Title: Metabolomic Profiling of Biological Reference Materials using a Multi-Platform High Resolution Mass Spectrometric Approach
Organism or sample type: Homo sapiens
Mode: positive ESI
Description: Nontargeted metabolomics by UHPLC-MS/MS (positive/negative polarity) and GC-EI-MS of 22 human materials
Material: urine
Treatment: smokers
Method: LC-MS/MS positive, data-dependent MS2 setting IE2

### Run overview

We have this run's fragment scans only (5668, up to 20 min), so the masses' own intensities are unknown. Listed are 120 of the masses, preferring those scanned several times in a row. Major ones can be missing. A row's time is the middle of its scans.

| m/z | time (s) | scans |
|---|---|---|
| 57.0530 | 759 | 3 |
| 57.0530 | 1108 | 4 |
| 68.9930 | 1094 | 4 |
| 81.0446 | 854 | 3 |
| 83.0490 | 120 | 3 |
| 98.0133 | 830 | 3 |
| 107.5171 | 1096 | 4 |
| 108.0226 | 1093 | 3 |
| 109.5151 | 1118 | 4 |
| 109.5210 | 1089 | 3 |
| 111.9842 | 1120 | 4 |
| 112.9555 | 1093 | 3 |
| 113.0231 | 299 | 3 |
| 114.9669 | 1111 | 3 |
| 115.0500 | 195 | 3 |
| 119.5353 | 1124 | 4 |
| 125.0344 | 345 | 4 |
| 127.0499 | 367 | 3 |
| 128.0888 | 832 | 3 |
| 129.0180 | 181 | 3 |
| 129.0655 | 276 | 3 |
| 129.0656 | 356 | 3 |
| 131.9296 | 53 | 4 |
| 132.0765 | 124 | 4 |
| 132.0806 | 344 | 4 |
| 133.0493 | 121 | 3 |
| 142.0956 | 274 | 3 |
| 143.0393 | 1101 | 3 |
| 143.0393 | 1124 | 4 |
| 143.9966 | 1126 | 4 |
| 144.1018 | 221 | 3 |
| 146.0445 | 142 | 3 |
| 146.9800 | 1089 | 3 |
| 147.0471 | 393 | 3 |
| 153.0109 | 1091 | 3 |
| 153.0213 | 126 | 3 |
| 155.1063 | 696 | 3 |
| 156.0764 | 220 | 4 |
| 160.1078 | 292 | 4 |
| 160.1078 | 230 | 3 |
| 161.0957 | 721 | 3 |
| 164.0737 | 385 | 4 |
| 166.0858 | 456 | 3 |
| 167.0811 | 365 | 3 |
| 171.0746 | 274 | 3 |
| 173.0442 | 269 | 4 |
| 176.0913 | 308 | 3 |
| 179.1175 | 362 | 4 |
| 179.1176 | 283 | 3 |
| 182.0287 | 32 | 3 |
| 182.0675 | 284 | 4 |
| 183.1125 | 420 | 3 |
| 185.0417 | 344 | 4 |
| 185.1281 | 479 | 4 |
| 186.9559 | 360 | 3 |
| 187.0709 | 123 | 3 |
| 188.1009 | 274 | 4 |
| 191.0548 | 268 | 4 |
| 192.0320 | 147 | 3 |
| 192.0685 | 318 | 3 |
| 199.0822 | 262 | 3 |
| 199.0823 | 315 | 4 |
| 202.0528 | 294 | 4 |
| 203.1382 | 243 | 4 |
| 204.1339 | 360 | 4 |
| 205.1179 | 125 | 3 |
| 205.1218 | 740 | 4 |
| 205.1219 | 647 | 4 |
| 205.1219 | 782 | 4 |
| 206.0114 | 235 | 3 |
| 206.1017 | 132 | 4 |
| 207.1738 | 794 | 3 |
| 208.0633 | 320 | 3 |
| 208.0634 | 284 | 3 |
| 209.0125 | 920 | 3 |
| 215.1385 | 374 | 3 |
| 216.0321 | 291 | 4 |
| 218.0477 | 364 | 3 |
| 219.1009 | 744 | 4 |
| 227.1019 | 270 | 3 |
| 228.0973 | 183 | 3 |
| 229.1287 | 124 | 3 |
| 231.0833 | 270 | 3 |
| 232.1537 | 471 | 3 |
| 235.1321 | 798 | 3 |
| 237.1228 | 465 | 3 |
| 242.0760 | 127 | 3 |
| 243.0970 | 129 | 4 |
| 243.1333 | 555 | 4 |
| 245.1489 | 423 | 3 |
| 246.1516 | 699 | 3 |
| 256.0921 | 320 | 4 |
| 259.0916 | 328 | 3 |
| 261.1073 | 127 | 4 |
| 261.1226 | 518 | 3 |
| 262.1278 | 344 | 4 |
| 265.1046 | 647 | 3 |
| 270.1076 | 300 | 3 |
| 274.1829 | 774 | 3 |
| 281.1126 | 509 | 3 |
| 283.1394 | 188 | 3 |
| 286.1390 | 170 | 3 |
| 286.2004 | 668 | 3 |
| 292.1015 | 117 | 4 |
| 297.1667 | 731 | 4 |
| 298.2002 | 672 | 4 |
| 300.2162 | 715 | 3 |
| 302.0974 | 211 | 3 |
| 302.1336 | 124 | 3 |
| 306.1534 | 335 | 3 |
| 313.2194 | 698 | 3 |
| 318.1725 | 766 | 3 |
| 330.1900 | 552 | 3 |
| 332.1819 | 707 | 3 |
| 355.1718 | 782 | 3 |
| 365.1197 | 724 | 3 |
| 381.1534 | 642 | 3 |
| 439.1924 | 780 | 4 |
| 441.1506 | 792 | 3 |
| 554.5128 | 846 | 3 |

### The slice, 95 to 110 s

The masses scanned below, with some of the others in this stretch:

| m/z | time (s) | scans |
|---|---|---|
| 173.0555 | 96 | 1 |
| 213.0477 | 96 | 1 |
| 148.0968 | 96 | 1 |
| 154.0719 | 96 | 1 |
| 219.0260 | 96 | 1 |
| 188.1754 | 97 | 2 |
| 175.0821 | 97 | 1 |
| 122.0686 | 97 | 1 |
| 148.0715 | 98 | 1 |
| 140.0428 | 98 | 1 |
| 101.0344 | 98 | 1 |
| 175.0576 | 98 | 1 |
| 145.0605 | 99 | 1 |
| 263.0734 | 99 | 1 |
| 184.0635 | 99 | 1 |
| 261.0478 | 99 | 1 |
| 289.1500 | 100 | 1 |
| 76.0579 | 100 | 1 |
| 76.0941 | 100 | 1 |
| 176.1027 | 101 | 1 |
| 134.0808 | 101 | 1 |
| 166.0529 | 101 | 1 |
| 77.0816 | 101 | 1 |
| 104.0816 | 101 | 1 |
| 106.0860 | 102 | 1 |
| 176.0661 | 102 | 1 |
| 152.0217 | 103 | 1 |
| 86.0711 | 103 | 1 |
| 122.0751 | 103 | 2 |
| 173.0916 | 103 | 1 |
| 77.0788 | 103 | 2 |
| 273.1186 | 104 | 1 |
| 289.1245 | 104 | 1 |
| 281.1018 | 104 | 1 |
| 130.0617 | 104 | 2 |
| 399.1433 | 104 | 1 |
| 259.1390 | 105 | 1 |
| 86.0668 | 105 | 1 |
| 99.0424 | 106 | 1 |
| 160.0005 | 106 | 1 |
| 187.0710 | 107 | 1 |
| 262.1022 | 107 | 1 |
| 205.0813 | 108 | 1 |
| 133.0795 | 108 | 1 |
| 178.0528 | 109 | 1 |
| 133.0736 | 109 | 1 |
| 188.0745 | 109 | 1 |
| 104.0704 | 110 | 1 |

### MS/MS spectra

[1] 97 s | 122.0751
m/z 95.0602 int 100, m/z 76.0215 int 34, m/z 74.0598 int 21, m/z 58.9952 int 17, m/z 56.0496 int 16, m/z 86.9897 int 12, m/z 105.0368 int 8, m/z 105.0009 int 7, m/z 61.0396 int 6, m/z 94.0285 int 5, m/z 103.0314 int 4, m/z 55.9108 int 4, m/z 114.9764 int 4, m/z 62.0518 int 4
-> Unknown.

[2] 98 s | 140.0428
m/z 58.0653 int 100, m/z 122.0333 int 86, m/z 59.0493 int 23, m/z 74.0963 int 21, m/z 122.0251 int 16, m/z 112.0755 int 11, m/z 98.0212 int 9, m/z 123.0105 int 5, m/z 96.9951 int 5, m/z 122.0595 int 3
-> Neutral losses: H2O to 122.0333.

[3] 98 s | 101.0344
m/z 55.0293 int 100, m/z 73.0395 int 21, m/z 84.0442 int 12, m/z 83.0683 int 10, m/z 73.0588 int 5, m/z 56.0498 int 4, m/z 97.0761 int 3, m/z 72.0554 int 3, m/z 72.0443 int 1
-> Likely formula C3H4N2O2 ([M+H]+, ion C3H5N2O2+). Estimated probability 0.88.
Annotated peaks: 73.0395: C2H5N2O+ (loss of CO) | 55.0293: C2H3N2+ (loss of CH2O2)

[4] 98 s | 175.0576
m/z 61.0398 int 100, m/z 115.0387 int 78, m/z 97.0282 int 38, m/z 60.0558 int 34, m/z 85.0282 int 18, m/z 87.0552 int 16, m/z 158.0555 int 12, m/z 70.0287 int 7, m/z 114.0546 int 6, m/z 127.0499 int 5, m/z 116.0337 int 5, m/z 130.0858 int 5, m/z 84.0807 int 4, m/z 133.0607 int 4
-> Fragments with one fitting formula: 127.0499 C5H7N2O2+, 70.0287 C3H4NO+.

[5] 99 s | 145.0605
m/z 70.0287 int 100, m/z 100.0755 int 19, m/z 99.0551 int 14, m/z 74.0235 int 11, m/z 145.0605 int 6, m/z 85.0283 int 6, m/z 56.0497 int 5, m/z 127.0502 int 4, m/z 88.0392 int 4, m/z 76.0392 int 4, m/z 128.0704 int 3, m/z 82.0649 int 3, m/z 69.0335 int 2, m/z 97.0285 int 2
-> Likely formula C5H8N2O3 ([M+H]+, ion C5H9N2O3+). Estimated probability 0.97. Class: Carboxylic acids and derivatives.
Candidates for C5H8N2O3 [M+H]+, with the chance of each: NC=CC(=O)NCC(=O)O (in silico) (11%) | something else (89%)
Annotated peaks: 145.0605: C5H9N2O3+ precursor | 127.0502: C5H7N2O2+ (loss of H2O) | 99.0551: C4H7N2O+ (loss of CH2O2) | 85.0283: C4H5O2+ (loss of CH4N2O) | 74.0235: C2H4NO2+ (loss of C3H5NO) | 70.0287: C3H4NO+ (loss of C2H5NO2) | 56.0497: C3H6N+ (loss of C2H3NO3)

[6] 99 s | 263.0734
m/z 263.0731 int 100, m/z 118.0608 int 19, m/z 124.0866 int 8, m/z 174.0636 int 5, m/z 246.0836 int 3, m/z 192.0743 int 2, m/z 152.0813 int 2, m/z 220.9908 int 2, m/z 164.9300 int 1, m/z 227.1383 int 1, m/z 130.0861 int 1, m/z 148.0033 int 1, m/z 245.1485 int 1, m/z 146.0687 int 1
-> Fragments with one fitting formula: 152.0813 C7H10N3O+, 124.0866 C6H10N3+.

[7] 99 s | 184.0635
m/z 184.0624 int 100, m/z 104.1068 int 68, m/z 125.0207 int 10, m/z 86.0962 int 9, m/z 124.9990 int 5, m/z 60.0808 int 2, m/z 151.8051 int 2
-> Likely choline sulfate, C[N+](C)(C)CCOS(=O)(=O)[O-] (C5H13NO4S, [M+H]+). Estimated probability 0.81. Class: Organic sulfuric acids and derivatives.
Candidates for C5H13NO4S [M+H]+, with the chance of each: choline sulfate, C[N+](C)(C)CCOS(=O)(=O)[O-] (81%) | something else (19%)
Annotated peaks: 184.0624: C5H14NO4S+ precursor | 104.1068: C5H14NO+ choline | 86.0962: C5H12N+ (loss of H2O4S)

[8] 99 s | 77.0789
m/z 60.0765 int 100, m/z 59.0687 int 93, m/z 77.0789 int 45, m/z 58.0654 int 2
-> Ion formula C3H10NO+; adduct and structure open. What was isolated is the M+1 isotope of that ion.

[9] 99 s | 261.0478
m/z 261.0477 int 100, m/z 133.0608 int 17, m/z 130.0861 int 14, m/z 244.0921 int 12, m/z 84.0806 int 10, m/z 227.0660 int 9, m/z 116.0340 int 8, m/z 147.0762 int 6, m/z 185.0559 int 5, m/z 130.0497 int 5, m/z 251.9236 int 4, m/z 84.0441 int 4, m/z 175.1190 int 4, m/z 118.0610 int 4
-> Ion formula probably C7H14KN2O6+. This ion alone may not settle the call. Estimated probability 0.66.
Annotated peaks: 261.0477: C7H14KN2O6+ precursor | 185.0559: C7H9N2O4+ | 147.0762: C5H11N2O3+ | 133.0608: C4H9N2O3+ | 130.0861: C6H12NO2+ | 130.0497: C5H8NO3+ | 116.0340: C4H6NO3+ | 84.0806: C5H10N+ | 84.0441: C4H6NO+

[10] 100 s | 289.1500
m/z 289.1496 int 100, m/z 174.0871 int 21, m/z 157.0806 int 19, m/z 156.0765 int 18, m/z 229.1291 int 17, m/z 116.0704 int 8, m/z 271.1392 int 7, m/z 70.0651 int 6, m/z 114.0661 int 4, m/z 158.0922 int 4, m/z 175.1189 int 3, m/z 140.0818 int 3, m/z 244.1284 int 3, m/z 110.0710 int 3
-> Likely formula C11H20N4O5 ([M+H]+, ion C11H21N4O5+). Estimated probability 0.94. Class: Carboxylic acids and derivatives.
Candidates for C11H20N4O5 [M+H]+, with the chance of each: NC(CCCN=C1NC(=O)C(CC(O)CO)N1)C(=O)O (49%) | CC1(C(O)CO)NC(=NCCCC(N)C(=O)O)NC1=O (6%) | something else (45%)
Annotated peaks: 289.1496: C11H21N4O5+ precursor | 271.1392: C11H19N4O4+ (loss of H2O) | 244.1284: C10H18N3O4+ (loss of CH3NO) | 229.1291: C9H17N4O3+ (loss of C2H4O2) | 175.1189: C6H15N4O2+ | 174.0871: C6H12N3O3+ | 158.0922: C6H12N3O2+ | 156.0765: C6H10N3O2+ | 140.0818: C6H10N3O+ | 116.0704: C5H10NO2+ | 114.0661: C4H8N3O+ | 110.0710: C5H8N3+ | 70.0651: C4H8N+

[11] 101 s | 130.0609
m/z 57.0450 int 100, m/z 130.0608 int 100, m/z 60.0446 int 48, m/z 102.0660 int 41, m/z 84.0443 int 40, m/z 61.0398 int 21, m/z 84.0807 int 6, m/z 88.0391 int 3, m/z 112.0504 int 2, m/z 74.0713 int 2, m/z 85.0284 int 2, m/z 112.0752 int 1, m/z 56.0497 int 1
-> Ion formula C4H8N3O2+; adduct and structure open. Possibly formed in the source. Estimated probability 1.00.
Annotated peaks: 130.0608: C4H8N3O2+ precursor | 102.0660: C3H8N3O+ (loss of CO) | 60.0446: C2H6NO+ (loss of C2H2N2O) | 57.0450: C2H5N2+ (loss of C2H3NO2)

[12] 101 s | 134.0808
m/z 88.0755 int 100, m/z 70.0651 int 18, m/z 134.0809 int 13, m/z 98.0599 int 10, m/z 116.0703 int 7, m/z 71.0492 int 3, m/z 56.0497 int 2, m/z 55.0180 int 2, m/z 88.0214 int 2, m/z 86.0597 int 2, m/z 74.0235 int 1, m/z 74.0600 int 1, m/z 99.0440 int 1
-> Likely formula C5H11NO3 ([M+H]+, ion C5H12NO3+). Estimated probability 0.98. Class: Carboxylic acids and derivatives.
Candidates for C5H11NO3 [M+H]+, with the chance of each: 2-amino-4-hydroxypentanoic acid, CC(O)CC(N)C(=O)O (14%) | CCC(O)C(N)C(=O)O (4%) | 2-Amino-4-hydroxy-3-methylbutanoic acid, CC(CO)C(N)C(=O)O (4%) | NC(CCCO)C(=O)O (4%) | something else (74%)
Annotated peaks: 134.0809: C5H12NO3+ precursor | 116.0703: C5H10NO2+ (loss of H2O) | 98.0599: C5H8NO+ (loss of 2 H2O) | 88.0755: C4H10NO+ (loss of CH2O2) | 70.0651: C4H8N+ (loss of CH2O2 + H2O)

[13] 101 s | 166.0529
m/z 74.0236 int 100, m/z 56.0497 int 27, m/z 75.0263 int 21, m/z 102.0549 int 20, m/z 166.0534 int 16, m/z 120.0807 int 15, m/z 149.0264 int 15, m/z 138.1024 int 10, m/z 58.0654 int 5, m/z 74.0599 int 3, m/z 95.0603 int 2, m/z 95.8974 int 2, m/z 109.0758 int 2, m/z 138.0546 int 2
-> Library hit: Methionine sulfoxide; C5H11NO3S; [M+H]+; OC(=O)C(N)CC[S+](C)[O-].
Annotated peaks: 166.0534: C5H12NO3S+ precursor | 149.0264: C5H9O3S+ (loss of NH3) | 102.0549: C4H8NO2+ (loss of CH4OS) | 74.0599: C3H8NO+ (loss of C2H4O2S) | 74.0236: C2H4NO2+ (loss of C3H8OS) | 56.0497: C3H6N+

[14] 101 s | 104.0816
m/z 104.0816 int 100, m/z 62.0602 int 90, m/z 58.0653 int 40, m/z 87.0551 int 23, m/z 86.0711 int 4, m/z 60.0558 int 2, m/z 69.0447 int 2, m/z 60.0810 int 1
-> Likely formula C3H9N3O ([M+H]+, ion C3H10N3O+). Estimated probability 1.00.
Candidates for C3H9N3O [M+H]+, with the chance of each: 2-(2-hydroxyethyl)guanidine, NC(N)=NCCO (43%) | something else (57%)
Annotated peaks: 104.0816: C3H10N3O+ precursor | 87.0551: C3H7N2O+ (loss of NH3) | 86.0711: C3H8N3+ (loss of H2O) | 62.0602: C2H8NO+ (loss of CH2N2)

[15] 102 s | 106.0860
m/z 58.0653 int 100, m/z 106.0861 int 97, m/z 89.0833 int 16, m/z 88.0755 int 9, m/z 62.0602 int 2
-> Likely formula C4H11NO2 ([M+H]+, ion C4H12NO2+). Estimated probability 0.92.
Candidates for C4H11NO2 [M+H]+, with the chance of each: 2-hydroxy-N,N-dimethylethanamine oxide, C[N+](C)([O-])CCO (49%) | something else (51%)
Annotated peaks: 106.0861: C4H12NO2+ precursor | 88.0755: C4H10NO+ (loss of H2O) | 58.0653: C3H8N+ (loss of CH4O2)

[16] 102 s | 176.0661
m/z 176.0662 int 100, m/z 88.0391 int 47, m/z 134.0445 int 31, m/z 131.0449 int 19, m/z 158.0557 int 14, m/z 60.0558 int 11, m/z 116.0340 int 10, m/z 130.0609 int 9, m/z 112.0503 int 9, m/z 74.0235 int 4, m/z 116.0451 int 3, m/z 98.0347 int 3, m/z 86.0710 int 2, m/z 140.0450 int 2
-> Level 2: Guanidinosuccinate | C5H9N3O4 | [M+H]+ | N=C(N)NC(CC(=O)O)C(=O)O.
Annotated peaks: 176.0662: C5H10N3O4+ precursor | 158.0557: C5H8N3O3+ (loss of H2O) | 140.0450: C5H6N3O2+ (loss of 2 H2O) | 134.0445: C4H8NO4+ (loss of CH2N2) | 131.0449: C4H7N2O3+ (loss of CH3NO) | 130.0609: C4H8N3O2+ (loss of CH2O2) | 116.0451: C3H6N3O2+ (loss of C2H4O2) | 116.0340: C4H6NO3+ (loss of CH4N2O) | 112.0503: C4H6N3O+ (loss of CH2O2 + H2O) | 98.0347: C3H4N3O+ (loss of C2H6O3) | 88.0391: C3H6NO2+ (loss of C2H4N2O2) | 86.0710: C3H8N3+ (loss of C2H2O4) | 74.0235: C2H4NO2+

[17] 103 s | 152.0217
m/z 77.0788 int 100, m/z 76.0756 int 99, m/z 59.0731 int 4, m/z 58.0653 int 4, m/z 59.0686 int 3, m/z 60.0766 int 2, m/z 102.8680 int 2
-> Ion formula probably C4H7KN3O+. This ion alone may not settle the call. Much of the strong signal is not assigned to this ion.

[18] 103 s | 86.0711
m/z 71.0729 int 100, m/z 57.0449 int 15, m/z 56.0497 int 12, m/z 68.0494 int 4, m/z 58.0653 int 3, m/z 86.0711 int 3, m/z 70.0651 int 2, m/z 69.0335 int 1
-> Likely formula C3H7N3 ([M+H]+, ion C3H8N3+).

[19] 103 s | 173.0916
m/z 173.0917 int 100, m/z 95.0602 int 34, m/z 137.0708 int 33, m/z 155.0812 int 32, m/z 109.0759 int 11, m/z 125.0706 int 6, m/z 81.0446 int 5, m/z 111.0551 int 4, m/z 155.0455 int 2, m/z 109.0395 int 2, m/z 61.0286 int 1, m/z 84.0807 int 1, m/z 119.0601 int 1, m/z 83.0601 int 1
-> [M+H]+ of C7H12N2O3; best candidate, uncertain: 4-(1H-imidazol-5-yl)butane-1,2,3-triol, OCC(O)C(O)Cc1cnc[nH]1. Estimated probability 0.64.
Candidates for C7H12N2O3 [M+H]+, with the chance of each: 4-(1H-imidazol-5-yl)butane-1,2,3-triol, OCC(O)C(O)Cc1cnc[nH]1 (64%) | something else (36%)
Annotated peaks: 173.0917: C7H13N2O3+ precursor | 155.0812: C7H11N2O2+ (loss of H2O) | 137.0708: C7H9N2O+ (loss of 2 H2O) | 125.0706: C6H9N2O+ (loss of CH4O2) | 111.0551: C5H7N2O+ (loss of C2H6O2) | 109.0759: C6H9N2+ (loss of CH2O2 + H2O) | 109.0395: C5H5N2O+ | 95.0602: C5H7N2+ (loss of C2H6O3) | 84.0807: C5H10N+ (loss of C2H3NO3) | 81.0446: C4H5N2+ (loss of C3H8O3) | 61.0286: C2H5O2+

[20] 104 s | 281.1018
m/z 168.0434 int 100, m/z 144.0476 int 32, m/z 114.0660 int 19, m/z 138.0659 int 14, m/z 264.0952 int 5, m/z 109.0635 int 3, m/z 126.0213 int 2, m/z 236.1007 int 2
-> Fragments with one fitting formula: 138.0659 C6H8N3O+, 114.0660 C4H8N3O+.

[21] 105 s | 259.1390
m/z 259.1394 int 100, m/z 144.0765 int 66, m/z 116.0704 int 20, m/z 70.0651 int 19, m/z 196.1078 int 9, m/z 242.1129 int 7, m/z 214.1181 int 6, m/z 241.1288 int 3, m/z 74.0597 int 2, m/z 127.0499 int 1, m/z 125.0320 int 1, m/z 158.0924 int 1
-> [M+H]+ of C10H18N4O4; best candidate, uncertain: NC(CCCN=C1NC(=O)C(CCO)N1)C(=O)O. Estimated probability 0.52.
Candidates for C10H18N4O4 [M+H]+, with the chance of each: NC(CCCN=C1NC(=O)C(CCO)N1)C(=O)O (52%) | CC1(CO)NC(=NCCCC(N)C(=O)O)NC1=O (11%) | something else (37%)
Annotated peaks: 259.1394: C10H19N4O4+ precursor | 242.1129: C10H16N3O4+ (loss of NH3) | 241.1288: C10H17N4O3+ (loss of H2O) | 214.1181: C9H16N3O3+ (loss of CH3NO) | 196.1078: C9H14N3O2+ (loss of CH5NO2) | 144.0765: C5H10N3O2+ | 116.0704: C5H10NO2+ | 70.0651: C4H8N+

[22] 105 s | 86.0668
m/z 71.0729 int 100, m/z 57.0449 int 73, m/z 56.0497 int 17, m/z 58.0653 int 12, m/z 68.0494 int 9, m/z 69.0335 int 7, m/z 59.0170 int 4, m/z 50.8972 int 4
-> Unassigned.

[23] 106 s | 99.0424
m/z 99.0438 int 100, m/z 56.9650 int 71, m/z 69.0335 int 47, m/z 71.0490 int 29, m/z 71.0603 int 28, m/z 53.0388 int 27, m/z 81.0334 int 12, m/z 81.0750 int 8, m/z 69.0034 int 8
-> Ion formula C5H7O2+; adduct and structure open.

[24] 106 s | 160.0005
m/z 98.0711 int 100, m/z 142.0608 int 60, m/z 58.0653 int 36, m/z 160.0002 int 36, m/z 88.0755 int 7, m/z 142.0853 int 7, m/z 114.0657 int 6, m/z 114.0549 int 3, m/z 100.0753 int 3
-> No confident match or formula.

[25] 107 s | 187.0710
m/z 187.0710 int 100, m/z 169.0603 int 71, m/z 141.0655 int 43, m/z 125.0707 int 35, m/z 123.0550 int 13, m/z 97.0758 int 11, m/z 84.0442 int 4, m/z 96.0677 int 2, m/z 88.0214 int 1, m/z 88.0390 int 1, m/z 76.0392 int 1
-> Likely formula C7H10N2O4 ([M+H]+, ion C7H11N2O4+). Estimated probability 0.96.
Candidates for C7H10N2O4 [M+H]+, with the chance of each: 2,3-dihydroxy-3-(1-methylimidazol-4-yl)propanoic acid, Cn1cnc(C(O)C(O)C(=O)O)c1 (7%) | Pyroglutamylglycine, O=C(O)CNC(=O)C1CCC(O)=N1 (4%) | something else (89%)
Annotated peaks: 187.0710: C7H11N2O4+ precursor | 169.0603: C7H9N2O3+ (loss of H2O) | 141.0655: C6H9N2O2+ (loss of CH2O2) | 125.0707: C6H9N2O+ (loss of CH2O3) | 123.0550: C6H7N2O+ (loss of CH2O2 + H2O) | 97.0758: C5H9N2+ (loss of C2H2O4) | 84.0442: C4H6NO+

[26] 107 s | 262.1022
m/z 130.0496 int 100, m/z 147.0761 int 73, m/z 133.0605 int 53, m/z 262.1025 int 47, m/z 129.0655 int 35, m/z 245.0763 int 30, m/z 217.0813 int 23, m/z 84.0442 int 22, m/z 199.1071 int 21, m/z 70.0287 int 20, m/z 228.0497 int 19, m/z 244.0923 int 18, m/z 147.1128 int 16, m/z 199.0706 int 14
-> Tentatively NC(=O)CCC(NC(=O)CC(N)C(=O)O)C(=O)O or a related isomer (C9H15N3O6, [M+H]+). Estimated probability 0.50.
Candidates for C9H15N3O6 [M+H]+, with the chance of each: NC(=O)CCC(NC(=O)CC(N)C(=O)O)C(=O)O (27%) | aspartylglutamine, NC(=O)CCC(NC(=O)C(N)CC(=O)O)C(=O)O (12%) | gamma-Glutamylasparagine, NC(=O)CC(NC(=O)CCC(N)C(=O)O)C(=O)O (6%) | something else (55%)
Annotated peaks: 262.1025: C9H16N3O6+ precursor | 245.0763: C9H13N2O6+ (loss of NH3) | 244.0923: C9H14N3O5+ (loss of H2O) | 217.0813: C8H13N2O5+ (loss of CH3NO) | 199.0706: C8H11N2O4+ (loss of CH5NO2) | 147.1128: C6H15N2O2+ | 147.0761: C5H11N2O3+ | 133.0605: C4H9N2O3+ | 130.0496: C5H8NO3+ | 129.0655: C5H9N2O2+ | 84.0442: C4H6NO+ | 70.0287: C3H4NO+

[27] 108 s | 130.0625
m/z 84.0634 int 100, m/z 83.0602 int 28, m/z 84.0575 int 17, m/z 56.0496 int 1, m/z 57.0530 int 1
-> Neutral losses: CH2O2 to 84.0575. Fragments with one fitting formula: 83.0602 C4H7N2+.

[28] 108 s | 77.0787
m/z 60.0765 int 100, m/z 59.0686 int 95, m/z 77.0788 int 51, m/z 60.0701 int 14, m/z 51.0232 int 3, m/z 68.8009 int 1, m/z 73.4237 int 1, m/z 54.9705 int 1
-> Ion formula probably C3H10NO+. What was isolated is the M+1 isotope of that ion.

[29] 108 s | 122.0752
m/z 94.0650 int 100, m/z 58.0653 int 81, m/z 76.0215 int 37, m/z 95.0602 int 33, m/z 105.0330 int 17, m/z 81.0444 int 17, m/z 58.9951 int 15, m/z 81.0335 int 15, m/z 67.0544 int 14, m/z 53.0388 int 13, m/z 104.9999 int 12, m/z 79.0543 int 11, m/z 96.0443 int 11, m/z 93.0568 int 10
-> Fragments with one fitting formula: 58.0653 C3H8N+.

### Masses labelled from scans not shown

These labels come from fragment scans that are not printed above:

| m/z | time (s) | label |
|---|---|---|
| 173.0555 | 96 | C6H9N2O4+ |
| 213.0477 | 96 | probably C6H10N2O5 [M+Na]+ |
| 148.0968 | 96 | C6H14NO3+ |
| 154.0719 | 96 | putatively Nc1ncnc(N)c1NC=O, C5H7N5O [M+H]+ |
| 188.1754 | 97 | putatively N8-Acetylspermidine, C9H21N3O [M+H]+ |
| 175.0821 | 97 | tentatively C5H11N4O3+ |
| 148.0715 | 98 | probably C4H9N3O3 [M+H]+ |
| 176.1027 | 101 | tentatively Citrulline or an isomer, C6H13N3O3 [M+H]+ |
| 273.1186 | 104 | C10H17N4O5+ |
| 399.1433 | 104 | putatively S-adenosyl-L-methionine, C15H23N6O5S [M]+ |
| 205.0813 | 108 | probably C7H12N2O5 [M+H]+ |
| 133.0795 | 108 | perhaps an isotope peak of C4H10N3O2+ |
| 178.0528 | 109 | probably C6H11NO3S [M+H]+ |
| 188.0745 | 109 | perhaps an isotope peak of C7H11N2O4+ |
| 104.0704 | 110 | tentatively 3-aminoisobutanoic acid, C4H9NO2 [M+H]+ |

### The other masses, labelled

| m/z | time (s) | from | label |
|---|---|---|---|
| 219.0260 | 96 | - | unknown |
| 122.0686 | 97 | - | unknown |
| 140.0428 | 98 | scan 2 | unknown |
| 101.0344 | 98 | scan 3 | probably C3H4N2O2 [M+H]+ |
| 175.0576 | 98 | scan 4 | unknown |
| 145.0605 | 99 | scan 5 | probably C5H8N2O3 [M+H]+ |
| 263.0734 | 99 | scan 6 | unknown |
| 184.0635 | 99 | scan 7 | likely choline sulfate, C5H13NO4S [M+H]+ |
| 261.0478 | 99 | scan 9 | tentatively C7H14KN2O6+ |
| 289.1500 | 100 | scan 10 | probably C11H20N4O5 [M+H]+ |
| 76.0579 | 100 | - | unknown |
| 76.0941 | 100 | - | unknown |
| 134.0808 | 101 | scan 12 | probably C5H11NO3 [M+H]+ |
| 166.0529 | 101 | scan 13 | putatively Methionine sulfoxide, C5H11NO3S [M+H]+ |
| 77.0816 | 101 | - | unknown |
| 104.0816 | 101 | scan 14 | probably C3H9N3O [M+H]+ |
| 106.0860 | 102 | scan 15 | probably C4H11NO2 [M+H]+ |
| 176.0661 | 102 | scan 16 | putatively Guanidinosuccinate, C5H9N3O4 [M+H]+ |
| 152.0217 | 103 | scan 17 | tentatively C4H7KN3O+ (the spectrum may be mixed) |
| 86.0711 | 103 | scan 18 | probably C3H7N3 [M+H]+ |
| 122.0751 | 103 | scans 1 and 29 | unknown |
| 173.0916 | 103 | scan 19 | tentatively 4-(1H-imidazol-5-yl)butane-1,2,3-triol, C7H12N2O3 [M+H]+ |
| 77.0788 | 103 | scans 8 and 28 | perhaps an isotope peak of C3H10NO+ |
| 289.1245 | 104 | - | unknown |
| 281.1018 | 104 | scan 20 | unknown |
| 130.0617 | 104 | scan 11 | C4H8N3O2+ |
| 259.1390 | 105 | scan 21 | tentatively NC(CCCN=C1NC(=O)C(CCO)N1)C(=O)O, C10H18N4O4 [M+H]+ |
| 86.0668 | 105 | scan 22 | unknown |
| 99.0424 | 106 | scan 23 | probably C5H7O2+ |
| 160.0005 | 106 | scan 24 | unknown |
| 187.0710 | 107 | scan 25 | probably C7H10N2O4 [M+H]+ |
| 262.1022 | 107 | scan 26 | tentatively NC(=O)CCC(NC(=O)CC(N)C(=O)O)C(=O)O or an isomer, C9H15N3O6 [M+H]+ |
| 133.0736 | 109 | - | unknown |